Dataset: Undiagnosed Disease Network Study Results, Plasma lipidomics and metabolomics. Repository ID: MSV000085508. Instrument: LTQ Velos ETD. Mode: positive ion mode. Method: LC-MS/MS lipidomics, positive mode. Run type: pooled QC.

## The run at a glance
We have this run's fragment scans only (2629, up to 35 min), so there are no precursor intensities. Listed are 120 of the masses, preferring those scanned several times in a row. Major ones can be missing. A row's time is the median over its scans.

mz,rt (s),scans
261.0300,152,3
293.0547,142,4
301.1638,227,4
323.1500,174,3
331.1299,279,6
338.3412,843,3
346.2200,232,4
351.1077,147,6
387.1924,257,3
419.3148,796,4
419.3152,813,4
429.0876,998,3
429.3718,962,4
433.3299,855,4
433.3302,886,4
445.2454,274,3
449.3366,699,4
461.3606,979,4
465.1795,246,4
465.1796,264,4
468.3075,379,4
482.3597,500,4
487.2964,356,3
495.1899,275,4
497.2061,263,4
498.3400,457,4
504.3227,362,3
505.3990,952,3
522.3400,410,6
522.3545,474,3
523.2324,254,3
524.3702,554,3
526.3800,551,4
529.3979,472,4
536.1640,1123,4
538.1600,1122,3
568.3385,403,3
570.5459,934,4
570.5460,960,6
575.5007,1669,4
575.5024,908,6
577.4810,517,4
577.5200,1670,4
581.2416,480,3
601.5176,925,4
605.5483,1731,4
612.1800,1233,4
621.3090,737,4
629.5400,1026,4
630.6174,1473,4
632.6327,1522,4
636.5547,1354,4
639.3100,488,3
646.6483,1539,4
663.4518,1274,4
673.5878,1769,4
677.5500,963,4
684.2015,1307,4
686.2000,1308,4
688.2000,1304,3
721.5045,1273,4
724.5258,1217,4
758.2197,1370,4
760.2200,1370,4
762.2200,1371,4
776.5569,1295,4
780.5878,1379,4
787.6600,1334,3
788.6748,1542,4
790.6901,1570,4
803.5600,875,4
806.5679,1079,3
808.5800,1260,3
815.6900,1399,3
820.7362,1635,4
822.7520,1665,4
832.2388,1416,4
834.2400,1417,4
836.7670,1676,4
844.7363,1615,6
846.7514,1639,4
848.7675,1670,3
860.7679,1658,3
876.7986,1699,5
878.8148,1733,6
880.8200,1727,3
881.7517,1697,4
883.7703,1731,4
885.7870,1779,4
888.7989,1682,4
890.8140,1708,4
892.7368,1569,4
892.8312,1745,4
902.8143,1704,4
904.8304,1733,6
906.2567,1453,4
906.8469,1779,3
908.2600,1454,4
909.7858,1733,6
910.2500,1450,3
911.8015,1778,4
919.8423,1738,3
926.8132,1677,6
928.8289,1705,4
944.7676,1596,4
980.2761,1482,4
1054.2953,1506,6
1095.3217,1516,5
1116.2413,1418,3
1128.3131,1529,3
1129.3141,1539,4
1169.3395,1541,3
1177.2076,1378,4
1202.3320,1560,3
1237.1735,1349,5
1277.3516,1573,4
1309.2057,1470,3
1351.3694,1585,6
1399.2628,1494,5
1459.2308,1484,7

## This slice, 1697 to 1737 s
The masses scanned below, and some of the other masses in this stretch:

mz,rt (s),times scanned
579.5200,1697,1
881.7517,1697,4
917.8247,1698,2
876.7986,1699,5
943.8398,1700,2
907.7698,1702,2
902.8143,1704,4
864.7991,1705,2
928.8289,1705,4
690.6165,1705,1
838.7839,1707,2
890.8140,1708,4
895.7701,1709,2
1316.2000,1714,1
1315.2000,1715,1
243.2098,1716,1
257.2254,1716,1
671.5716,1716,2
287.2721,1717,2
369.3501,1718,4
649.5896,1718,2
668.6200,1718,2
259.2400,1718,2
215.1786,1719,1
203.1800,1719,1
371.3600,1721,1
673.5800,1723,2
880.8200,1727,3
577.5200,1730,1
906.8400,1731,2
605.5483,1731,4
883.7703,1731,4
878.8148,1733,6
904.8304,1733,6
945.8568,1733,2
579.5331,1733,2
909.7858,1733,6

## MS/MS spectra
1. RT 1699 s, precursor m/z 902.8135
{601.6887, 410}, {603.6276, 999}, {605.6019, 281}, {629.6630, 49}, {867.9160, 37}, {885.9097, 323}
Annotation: Ion formula C57H108NO6+; adduct and structure open. A better scan would help confirm this.

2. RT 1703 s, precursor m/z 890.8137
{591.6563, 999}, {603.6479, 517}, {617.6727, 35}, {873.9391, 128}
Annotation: Tentative composition C56H108NO6+. A better scan would help confirm this.

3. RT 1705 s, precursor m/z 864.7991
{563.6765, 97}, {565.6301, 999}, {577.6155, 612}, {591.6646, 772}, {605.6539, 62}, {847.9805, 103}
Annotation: Ion formula C54H106NO6+; adduct and structure open. Class: Glycerolipids. A better scan would help confirm this.
Peak assignments: 565.6301: C39H81O+

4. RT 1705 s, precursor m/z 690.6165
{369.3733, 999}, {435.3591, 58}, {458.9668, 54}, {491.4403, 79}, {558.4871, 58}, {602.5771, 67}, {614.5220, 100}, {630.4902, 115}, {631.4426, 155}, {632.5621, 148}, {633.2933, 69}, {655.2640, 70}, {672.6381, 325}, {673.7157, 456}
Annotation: Tentatively the lipid CE 20:4 (C47H76O2, [M+NH4]+).

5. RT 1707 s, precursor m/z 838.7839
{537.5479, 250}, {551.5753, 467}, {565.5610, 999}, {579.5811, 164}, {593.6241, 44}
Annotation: Ion formula C52H104NO6+; adduct and structure open.

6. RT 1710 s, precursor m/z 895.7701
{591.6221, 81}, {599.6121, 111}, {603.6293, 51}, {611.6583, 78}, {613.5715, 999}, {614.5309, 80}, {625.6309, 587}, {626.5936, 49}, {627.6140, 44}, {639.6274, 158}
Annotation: Ion formula C56H104NaO6+; adduct and structure open. A better scan would help confirm this.

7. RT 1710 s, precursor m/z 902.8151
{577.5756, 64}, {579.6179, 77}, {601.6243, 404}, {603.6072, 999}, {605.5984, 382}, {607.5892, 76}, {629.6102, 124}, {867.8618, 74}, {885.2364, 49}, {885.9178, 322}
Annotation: Tentative composition C57H108NO6+.
Peak assignments: 603.6072: C41H79O2+; 601.6243: C42H81O+

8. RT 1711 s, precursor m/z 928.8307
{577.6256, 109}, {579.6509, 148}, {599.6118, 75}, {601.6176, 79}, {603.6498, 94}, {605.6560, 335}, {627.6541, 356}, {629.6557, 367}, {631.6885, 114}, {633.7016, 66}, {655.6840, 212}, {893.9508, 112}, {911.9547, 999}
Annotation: Tentative composition C59H110NO6+.

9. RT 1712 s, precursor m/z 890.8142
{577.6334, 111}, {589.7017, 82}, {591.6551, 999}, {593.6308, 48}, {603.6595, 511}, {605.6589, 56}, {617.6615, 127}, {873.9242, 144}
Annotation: Ion formula C56H108NO6+; adduct and structure open. A better scan would help confirm this.

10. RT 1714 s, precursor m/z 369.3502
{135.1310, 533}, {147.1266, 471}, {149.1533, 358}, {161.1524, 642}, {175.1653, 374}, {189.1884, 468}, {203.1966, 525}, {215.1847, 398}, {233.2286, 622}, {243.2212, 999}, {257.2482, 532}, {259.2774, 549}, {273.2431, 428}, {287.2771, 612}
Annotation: Ion formula C27H45+; adduct and structure open. A better scan would help confirm this. Some main peaks are unassigned, so the spectrum may be mixed.

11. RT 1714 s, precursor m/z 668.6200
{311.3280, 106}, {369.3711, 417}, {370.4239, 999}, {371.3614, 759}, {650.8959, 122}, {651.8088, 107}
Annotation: Tentative composition C41H82NO5+. A better scan would help confirm this.

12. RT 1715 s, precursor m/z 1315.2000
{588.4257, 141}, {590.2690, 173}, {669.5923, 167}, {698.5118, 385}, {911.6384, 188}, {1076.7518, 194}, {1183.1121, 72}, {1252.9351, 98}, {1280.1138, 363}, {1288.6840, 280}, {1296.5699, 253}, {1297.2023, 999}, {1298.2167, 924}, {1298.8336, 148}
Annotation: Ion formula C90H156NO4+; adduct and structure open. Another ion of the same compound would help confirm this.

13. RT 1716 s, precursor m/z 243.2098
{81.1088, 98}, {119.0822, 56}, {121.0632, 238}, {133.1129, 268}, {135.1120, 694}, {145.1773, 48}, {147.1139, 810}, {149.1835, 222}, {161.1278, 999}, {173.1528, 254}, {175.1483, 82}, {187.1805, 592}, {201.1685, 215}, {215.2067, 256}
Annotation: Ion formula C18H27+; adduct and structure open. A better scan would help confirm this. Some main peaks are unassigned, so the spectrum may be mixed.

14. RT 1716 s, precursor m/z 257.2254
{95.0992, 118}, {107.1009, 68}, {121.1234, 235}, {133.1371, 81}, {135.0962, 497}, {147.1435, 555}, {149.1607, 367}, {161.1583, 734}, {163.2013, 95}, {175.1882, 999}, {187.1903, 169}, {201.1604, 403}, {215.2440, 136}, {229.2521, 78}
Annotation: Ion formula C19H29+; adduct and structure open. A better scan would help confirm this. Some main peaks are unassigned, so the spectrum may be mixed.

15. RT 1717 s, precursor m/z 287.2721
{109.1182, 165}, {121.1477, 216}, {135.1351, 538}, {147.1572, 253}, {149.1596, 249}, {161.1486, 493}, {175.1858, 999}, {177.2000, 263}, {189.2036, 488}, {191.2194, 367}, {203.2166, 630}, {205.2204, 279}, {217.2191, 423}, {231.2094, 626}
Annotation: Ion formula C21H35+; adduct and structure open. A better scan would help confirm this. Some main peaks are unassigned, so the spectrum may be mixed.

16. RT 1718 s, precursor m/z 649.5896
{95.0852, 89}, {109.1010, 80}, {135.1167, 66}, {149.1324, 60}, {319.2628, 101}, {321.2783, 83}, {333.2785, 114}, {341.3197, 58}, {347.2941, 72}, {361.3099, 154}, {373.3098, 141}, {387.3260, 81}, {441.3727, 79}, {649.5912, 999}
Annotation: Tentatively the lipid CE 18:2 (C45H76O2, [M+H]+).
Peak assignments: 649.5912: C45H77O2+ precursor; 441.3727: C30H49O2+; 387.3260: C26H43O2+; 373.3098: C25H41O2+; 361.3099: C24H41O2+; 347.2941: C23H39O2+; 341.3197: C25H41+; 333.2785: C22H37O2+; 321.2783: C21H37O2+; 319.2628: C21H35O2+; 149.1324: C11H17+; 135.1167: C10H15+; 109.1010: C8H13+; 95.0852: C7H11+

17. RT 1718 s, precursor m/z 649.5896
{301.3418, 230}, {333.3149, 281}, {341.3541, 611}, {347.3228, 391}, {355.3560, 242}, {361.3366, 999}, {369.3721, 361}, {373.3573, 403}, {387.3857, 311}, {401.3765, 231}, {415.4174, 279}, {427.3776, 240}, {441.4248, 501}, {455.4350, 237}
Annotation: Tentative composition C45H77O2+. A better scan would help confirm this. Some main peaks are unassigned, so the spectrum may be mixed.

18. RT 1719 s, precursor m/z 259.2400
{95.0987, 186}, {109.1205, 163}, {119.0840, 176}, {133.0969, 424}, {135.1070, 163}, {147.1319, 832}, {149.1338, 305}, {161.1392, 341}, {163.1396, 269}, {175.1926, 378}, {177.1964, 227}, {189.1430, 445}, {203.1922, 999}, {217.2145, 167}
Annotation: Ion formula C19H31+; adduct and structure open. A better scan would help confirm this. Some main peaks are unassigned, so the spectrum may be mixed.

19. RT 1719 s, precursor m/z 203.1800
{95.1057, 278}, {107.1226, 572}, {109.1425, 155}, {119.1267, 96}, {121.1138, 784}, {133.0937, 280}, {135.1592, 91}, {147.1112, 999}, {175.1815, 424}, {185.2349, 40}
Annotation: Tentative composition C15H23+. A better scan would help confirm this. Some main peaks are unassigned, so the spectrum may be mixed.

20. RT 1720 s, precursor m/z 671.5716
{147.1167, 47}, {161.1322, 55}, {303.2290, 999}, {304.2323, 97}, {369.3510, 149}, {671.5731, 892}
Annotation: Appears at about the same time as scan 16, and together they fit one molecule, C45H76O2, as [M+H]+ there and [M+Na]+ here. C45H76O2, [M+Na]+: CE 18:2 or an isomer (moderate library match). (cholesteryl ester).
Peak assignments: 671.5731: C45H76NaO2+ precursor; 369.3510: C27H45+; 303.2290: C18H32NaO2+; 161.1322: C12H17+

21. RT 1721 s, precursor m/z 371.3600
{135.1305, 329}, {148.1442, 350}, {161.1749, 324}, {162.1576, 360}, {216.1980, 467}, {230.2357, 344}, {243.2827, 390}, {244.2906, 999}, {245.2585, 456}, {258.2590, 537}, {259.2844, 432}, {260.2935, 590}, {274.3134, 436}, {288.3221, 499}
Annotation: Low-mass fragments fit 161.1749 C7H21N4+, 148.1442 C6H18N3O+. Formula: undetermined. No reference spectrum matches.

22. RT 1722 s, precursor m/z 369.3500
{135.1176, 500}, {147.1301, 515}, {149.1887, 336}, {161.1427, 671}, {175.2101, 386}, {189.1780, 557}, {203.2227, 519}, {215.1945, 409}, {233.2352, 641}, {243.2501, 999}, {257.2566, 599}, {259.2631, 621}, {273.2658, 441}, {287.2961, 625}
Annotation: Tentative composition C27H45+. A better scan would help confirm this. Some main peaks are unassigned, so the spectrum may be mixed.

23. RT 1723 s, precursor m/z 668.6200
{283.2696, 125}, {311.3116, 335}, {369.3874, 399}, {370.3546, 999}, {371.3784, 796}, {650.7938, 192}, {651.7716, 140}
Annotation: Tentative composition C41H82NO5+. A better scan would help confirm this.

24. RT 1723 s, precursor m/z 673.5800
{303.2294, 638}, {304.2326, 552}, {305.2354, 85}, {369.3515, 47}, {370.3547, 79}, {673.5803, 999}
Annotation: Likely the lipid CE 18:2 (C45H76O2, [M+Na]+). The selected precursor is its M+2 isotope peak.

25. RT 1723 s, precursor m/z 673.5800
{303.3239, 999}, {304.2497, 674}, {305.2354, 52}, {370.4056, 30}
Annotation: Tentative composition C45H76NaO2+. The selected precursor is its M+2 isotope peak.

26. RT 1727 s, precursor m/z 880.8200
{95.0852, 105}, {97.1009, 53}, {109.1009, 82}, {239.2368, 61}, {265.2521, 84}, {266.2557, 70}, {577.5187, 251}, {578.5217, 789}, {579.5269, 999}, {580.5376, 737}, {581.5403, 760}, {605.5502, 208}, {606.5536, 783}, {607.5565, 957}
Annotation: Ion formula C55H108NO6+; adduct and structure open. The selected precursor is its M+2 isotope peak.

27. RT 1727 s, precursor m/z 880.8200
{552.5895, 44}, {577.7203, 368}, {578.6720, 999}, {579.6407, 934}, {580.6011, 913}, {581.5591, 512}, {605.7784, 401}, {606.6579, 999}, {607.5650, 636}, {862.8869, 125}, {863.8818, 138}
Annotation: Tentative composition C55H108NO6+. The selected precursor is its M+2 isotope peak.

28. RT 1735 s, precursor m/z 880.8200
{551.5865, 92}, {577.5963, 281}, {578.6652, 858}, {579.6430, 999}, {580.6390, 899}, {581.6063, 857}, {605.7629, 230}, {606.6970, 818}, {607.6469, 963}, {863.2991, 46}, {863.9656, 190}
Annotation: Tentative composition C55H108NO6+. The selected precursor is its M+2 isotope peak.

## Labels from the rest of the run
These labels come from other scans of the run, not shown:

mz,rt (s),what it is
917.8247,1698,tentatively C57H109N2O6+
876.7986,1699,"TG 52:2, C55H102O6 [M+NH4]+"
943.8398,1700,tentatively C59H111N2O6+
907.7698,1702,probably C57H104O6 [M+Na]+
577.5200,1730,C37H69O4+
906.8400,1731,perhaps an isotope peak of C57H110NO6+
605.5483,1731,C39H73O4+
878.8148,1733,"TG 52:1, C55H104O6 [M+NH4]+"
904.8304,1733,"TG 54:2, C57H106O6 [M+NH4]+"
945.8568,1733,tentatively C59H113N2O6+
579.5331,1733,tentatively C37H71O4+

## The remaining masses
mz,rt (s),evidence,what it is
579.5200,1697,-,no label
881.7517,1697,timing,probably [M+Na]+ of the molecule that gives 876.7986 (TG 52:2)
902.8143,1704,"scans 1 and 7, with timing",probably [M+NH4]+ of the molecule that gives 907.7698 (C57H104O6)
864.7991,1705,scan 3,probably C54H106NO6+
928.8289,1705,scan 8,tentatively C59H110NO6+
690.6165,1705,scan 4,"tentatively CE 20:4, C47H76O2 [M+NH4]+"
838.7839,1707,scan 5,probably C52H104NO6+
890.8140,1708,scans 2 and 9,tentatively C56H108NO6+
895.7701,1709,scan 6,probably C56H104NaO6+
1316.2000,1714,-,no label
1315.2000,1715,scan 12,probably C90H156NO4+
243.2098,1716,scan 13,probably C18H27+ (the spectrum may be mixed)
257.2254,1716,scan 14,probably C19H29+ (the spectrum may be mixed)
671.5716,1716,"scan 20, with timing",probably [M+Na]+ of the molecule that gives 649.5896 (tentatively CE 18:2)
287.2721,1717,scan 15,probably C21H35+ (the spectrum may be mixed)
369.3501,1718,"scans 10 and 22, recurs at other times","probably C27H45+ (the spectrum may be mixed) (perhaps background, or a peak's tail)"
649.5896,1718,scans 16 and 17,"tentatively CE 18:2, C45H76O2 [M+H]+"
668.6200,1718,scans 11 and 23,tentatively C41H82NO5+
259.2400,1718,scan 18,probably C19H31+ (the spectrum may be mixed)
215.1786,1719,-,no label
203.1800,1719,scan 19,tentatively C15H23+ (the spectrum may be mixed)
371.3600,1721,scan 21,no label
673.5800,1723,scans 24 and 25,perhaps an isotope peak of C45H76NaO2+
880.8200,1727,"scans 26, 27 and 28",perhaps an isotope peak of C55H108NO6+
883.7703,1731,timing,probably [M+Na]+ of the molecule that gives 878.8148 (TG 52:1)
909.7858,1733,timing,probably [M+Na]+ of the molecule that gives 904.8304 (TG 54:2)

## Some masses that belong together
- At 1699 s, 2 masses probably come from one molecule, TG 52:2 (C55H102O6): 876.7986 [M+NH4]+ and 881.7517 [M+Na]+.
- At 1702 s, 2 masses probably come from one molecule, C57H104O6: 907.7698 [M+Na]+ and 902.8143 [M+NH4]+.
- At 1718 s, 2 masses probably come from one molecule, tentatively CE 18:2 (C45H76O2): 649.5896 [M+H]+ and 671.5716 [M+Na]+.
- At 1733 s, 2 masses probably come from one molecule, TG 52:1 (C55H104O6): 878.8148 [M+NH4]+ and 883.7703 [M+Na]+.
- At 1733 s, 2 masses probably come from one molecule, TG 54:2 (C57H106O6): 904.8304 [M+NH4]+ and 909.7858 [M+Na]+.